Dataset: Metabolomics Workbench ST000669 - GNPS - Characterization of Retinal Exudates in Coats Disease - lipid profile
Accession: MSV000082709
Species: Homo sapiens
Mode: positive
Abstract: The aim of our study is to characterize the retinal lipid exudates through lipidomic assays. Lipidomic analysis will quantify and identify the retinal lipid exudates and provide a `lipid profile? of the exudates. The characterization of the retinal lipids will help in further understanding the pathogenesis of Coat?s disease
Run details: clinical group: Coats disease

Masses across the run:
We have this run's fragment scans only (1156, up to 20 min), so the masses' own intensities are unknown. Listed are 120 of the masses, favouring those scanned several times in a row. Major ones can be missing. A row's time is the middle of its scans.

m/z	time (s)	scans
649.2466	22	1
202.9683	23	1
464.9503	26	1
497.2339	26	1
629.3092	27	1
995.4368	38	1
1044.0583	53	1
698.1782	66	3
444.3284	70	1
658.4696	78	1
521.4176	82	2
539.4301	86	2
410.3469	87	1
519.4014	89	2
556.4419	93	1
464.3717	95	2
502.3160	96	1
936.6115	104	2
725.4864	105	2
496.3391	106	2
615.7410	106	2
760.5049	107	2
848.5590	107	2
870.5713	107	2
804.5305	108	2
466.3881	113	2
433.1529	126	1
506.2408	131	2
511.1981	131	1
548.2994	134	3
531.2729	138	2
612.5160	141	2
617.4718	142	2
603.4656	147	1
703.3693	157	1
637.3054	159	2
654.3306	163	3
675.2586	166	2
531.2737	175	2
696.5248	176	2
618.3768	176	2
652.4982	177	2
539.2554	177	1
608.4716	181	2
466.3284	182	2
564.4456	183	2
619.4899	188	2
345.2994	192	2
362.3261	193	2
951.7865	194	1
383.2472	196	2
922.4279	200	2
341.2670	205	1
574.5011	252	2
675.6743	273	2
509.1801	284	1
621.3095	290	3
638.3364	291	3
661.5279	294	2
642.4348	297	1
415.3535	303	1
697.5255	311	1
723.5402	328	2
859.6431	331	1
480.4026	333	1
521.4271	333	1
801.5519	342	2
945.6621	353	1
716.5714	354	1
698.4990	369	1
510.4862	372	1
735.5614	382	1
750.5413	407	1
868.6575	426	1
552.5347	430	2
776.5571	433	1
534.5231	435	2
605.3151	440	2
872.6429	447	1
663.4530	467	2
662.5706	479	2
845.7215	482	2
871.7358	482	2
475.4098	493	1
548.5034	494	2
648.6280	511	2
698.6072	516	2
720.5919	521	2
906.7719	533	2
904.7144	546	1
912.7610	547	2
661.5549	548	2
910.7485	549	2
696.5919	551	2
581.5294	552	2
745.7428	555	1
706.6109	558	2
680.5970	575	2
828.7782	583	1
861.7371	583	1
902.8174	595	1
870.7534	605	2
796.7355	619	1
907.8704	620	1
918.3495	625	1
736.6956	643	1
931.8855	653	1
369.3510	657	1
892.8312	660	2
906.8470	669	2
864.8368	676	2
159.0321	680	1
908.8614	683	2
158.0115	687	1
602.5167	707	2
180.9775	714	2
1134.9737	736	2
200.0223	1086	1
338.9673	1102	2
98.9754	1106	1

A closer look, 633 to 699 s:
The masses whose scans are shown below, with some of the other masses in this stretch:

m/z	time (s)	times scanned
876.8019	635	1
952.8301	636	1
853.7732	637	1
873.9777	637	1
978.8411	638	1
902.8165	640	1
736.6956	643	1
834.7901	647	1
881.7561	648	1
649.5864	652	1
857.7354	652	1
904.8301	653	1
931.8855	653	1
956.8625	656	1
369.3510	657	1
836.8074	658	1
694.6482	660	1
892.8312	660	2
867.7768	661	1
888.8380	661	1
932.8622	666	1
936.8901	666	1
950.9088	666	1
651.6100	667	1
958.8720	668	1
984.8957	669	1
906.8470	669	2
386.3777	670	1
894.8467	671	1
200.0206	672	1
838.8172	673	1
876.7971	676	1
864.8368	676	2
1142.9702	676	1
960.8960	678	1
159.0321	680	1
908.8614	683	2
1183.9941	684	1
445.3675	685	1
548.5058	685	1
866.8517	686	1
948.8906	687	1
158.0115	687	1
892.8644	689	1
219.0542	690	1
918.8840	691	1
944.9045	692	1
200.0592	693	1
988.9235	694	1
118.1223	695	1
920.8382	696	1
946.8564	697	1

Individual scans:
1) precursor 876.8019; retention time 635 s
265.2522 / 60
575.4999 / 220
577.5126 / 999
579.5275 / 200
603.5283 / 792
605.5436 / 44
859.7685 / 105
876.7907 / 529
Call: Best ion formula, uncertain: C55H106NO6+. This scan alone may not settle the call. Much of the strong signal is not assigned to this ion.

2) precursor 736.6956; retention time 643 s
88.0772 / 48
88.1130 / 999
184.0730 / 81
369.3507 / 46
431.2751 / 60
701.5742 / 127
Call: Best ion formula, uncertain: C50H90NO2+. This scan alone may not settle the call. Confidence 0.86.
Annotated peaks: m/z 369.3507 C27H45+

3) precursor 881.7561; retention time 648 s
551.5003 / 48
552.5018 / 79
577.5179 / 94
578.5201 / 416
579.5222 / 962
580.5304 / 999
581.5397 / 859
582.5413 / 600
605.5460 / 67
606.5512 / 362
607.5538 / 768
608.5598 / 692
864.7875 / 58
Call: The ion is C55H102NaO6+. Another ion of the same compound would help confirm this.

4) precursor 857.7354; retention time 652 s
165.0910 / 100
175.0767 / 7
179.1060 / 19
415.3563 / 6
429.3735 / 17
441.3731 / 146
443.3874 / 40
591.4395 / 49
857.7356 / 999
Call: Best ion formula, uncertain: C58H97O4+. Confidence 0.73.
Annotated peaks: m/z 165.0910 C10H13O2+; m/z 179.1060 C11H15O2+; m/z 415.3563 C28H47O2+; m/z 429.3735 C29H49O2+; m/z 441.3731 C30H49O2+; m/z 443.3874 C30H51O2+; m/z 591.4395 C39H59O4+; m/z 857.7356 C58H97O4+ (precursor)

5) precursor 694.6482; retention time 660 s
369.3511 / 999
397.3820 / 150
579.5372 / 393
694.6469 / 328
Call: Best ion formula, uncertain: C47H84NO2+. Confidence 0.78.
Annotated peaks: m/z 369.3511 C27H45+; m/z 397.3820 C29H49+; m/z 579.5372 C40H69NO+•; m/z 694.6469 C47H84NO2+ (precursor)

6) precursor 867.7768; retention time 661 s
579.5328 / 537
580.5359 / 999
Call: The ion is C55H104NaO5+. Another ion of the same compound would help confirm this.

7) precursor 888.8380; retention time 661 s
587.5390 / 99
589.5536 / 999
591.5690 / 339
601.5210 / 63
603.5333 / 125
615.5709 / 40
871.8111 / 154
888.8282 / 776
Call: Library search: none. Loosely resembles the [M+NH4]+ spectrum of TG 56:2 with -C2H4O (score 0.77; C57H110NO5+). Formula: undetermined. Losses from the precursor: NH3 to 871.8111.

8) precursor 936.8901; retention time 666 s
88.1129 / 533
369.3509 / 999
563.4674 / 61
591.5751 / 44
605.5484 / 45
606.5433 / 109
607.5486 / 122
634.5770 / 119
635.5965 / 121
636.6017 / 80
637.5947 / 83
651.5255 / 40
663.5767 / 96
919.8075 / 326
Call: Best ion formula, uncertain: C59H118NO6+. Confidence 0.76.
Annotated peaks: m/z 369.3509 C27H45+; m/z 635.5965 C41H79O4+

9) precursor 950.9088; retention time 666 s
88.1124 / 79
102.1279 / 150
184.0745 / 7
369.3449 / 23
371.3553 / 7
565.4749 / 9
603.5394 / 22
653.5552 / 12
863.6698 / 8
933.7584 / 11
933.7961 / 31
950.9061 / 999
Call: Best ion formula, uncertain: C60H120NO6+. This scan alone may not settle the call. Confidence 0.82.

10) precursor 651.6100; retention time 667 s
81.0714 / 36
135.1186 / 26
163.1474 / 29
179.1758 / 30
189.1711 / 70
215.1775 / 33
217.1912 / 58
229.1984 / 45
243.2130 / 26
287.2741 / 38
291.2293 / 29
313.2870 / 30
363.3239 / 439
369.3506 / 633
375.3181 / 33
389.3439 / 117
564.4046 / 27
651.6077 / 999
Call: A weak lead: CE 18:1, C45H78O2, [M+H]+. Confidence 0.58.
Annotated peaks: m/z 163.1474 C12H19+; m/z 287.2741 C21H35+; m/z 313.2870 C23H37+; m/z 363.3239 C24H43O2+; m/z 369.3506 C27H45+; m/z 389.3439 C26H45O2+; m/z 651.6077 C45H79O2+ (precursor)

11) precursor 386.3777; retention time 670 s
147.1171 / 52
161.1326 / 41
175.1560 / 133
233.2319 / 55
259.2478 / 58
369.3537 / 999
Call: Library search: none. Ranked ion formulas (unconfirmed): C27H48N+, score 0.87. The first would be C27H47N as [M+H]+. Under C27H48N+: assigned product ions: 369.3537 C27H45+, 161.1326 C12H17+, 147.1171 C11H15+.

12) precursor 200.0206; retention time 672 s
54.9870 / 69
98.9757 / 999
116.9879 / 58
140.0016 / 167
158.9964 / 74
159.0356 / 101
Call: Likely calcium adduct ion: CaC6H10NO4+. Confidence 0.80.

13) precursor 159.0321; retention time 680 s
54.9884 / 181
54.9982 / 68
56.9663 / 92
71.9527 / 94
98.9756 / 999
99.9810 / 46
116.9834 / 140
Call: Likely inorganic or metal-containing ion. Confidence 0.80.

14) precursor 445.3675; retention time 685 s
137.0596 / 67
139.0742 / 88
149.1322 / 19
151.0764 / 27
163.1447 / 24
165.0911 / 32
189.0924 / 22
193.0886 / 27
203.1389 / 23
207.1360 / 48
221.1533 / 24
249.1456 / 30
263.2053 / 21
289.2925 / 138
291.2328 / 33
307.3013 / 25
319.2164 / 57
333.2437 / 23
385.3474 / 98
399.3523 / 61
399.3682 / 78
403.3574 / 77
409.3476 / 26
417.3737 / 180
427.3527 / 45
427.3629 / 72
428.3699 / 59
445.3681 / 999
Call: Best ion formula, uncertain: C29H49O3+.

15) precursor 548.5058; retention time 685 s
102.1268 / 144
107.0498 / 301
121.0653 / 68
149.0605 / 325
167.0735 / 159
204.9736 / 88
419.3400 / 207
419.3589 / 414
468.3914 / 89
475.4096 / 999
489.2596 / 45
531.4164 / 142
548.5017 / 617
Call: Best ion formula, uncertain: C35H66NO3+. This scan alone may not settle the call.

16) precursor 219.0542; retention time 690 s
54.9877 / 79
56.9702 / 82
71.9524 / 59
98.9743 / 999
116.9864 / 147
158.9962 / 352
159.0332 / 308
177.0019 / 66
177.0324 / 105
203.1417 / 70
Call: Likely metal adduct ion. Confidence 0.60.

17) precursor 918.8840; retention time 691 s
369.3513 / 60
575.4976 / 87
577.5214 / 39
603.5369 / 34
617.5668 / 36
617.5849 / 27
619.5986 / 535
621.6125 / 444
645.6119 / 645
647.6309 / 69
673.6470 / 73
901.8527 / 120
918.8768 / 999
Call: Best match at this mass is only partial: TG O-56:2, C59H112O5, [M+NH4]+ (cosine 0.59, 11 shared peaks). Formula: undetermined.

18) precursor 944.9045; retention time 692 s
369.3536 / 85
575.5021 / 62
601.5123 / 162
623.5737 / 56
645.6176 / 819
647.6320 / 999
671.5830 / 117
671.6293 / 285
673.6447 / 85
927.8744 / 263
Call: Best ion formula, uncertain: C61H118NO5+.
Annotated peaks: m/z 369.3536 C27H45+; m/z 575.5021 C37H67O4+; m/z 645.6176 C43H81O3+; m/z 647.6320 C43H83O3+; m/z 671.6293 C45H83O3+; m/z 673.6447 C45H85O3+; m/z 927.8744 C61H115O5+ loss of NH3

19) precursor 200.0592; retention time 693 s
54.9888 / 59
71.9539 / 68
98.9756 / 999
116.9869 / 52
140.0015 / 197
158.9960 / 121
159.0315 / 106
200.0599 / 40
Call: Likely calcium adduct ion: CaC7H14NO3+. Confidence 0.58.

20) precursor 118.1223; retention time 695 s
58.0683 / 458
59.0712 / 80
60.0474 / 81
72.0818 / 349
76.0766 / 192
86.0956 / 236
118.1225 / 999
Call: The ion is C6H16NO+. Confidence 1.00. Likely class: Organonitrogen compounds.
Annotated peaks: m/z 72.0818 C4H10N+ loss of C2H6O; m/z 76.0766 C3H10NO+ loss of C3H6; m/z 86.0956 C5H12N+ loss of CH4O; m/z 118.1225 C6H16NO+ (precursor)

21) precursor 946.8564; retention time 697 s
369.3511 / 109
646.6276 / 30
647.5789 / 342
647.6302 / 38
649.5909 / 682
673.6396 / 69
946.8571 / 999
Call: Best ion formula, uncertain: C63H112NO4+. Confidence 0.64.
Annotated peaks: m/z 369.3511 C27H45+; m/z 646.6276 C46H80N+; m/z 647.5789 C45H75O2+; m/z 647.6302 C43H83O3+; m/z 649.5909 C45H77O2+; m/z 673.6396 C44H83NO3+•; m/z 946.8571 C63H112NO4+ (precursor)
Structure candidates for C63H108O4 [M+NH4]+, most likely first: CCCCCC=CCC=CCCCCCCCC(=O)OC(CC=CCCCCCCCC(=O)OC1CCC2(C)C(=CCC3C2CCC2(C)C(C(C)CCCC(C)C)CCC32)C1)CCCCCC (in silico), p=0.20; other, p=0.80

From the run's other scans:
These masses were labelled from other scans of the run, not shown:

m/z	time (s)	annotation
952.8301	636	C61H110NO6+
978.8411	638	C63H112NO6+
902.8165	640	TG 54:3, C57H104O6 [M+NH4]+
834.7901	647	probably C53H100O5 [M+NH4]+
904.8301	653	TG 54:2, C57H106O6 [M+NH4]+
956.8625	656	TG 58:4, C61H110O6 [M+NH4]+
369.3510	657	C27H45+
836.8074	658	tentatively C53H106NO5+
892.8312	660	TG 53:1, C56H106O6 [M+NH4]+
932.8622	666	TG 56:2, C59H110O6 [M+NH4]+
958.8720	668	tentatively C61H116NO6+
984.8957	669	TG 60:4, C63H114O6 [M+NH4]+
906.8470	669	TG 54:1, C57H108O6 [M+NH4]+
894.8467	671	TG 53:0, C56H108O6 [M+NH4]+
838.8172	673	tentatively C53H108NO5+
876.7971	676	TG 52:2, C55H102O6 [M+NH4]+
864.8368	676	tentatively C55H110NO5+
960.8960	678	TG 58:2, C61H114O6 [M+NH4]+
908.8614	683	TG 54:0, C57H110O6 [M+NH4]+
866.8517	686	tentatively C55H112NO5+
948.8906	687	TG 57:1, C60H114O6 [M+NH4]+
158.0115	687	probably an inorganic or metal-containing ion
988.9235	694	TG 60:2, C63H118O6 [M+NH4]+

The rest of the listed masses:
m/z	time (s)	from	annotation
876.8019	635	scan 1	tentatively C55H106NO6+ (the spectrum may be mixed)
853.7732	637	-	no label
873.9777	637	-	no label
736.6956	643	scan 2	tentatively C50H90NO2+
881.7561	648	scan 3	probably C55H102NaO6+
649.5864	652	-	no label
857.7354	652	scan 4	tentatively C58H97O4+
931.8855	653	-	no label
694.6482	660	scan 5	tentatively C47H84NO2+
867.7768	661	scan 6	probably C55H104NaO5+
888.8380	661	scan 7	no label
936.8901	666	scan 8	tentatively C59H118NO6+
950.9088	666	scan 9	tentatively C60H120NO6+
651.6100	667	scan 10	tentatively CE 18:1, C45H78O2 [M+H]+
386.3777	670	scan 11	no label
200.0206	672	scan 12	probably a calcium adduct ion
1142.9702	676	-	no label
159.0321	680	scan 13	probably an inorganic or metal-containing ion
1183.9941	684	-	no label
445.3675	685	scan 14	tentatively C29H49O3+
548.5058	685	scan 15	tentatively C35H66NO3+
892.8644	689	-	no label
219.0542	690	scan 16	probably a metal adduct ion
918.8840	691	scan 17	no label
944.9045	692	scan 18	tentatively C61H118NO5+
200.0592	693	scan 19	probably a calcium adduct ion
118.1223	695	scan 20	C6H16NO+
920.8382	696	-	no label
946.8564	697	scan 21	tentatively C63H112NO4+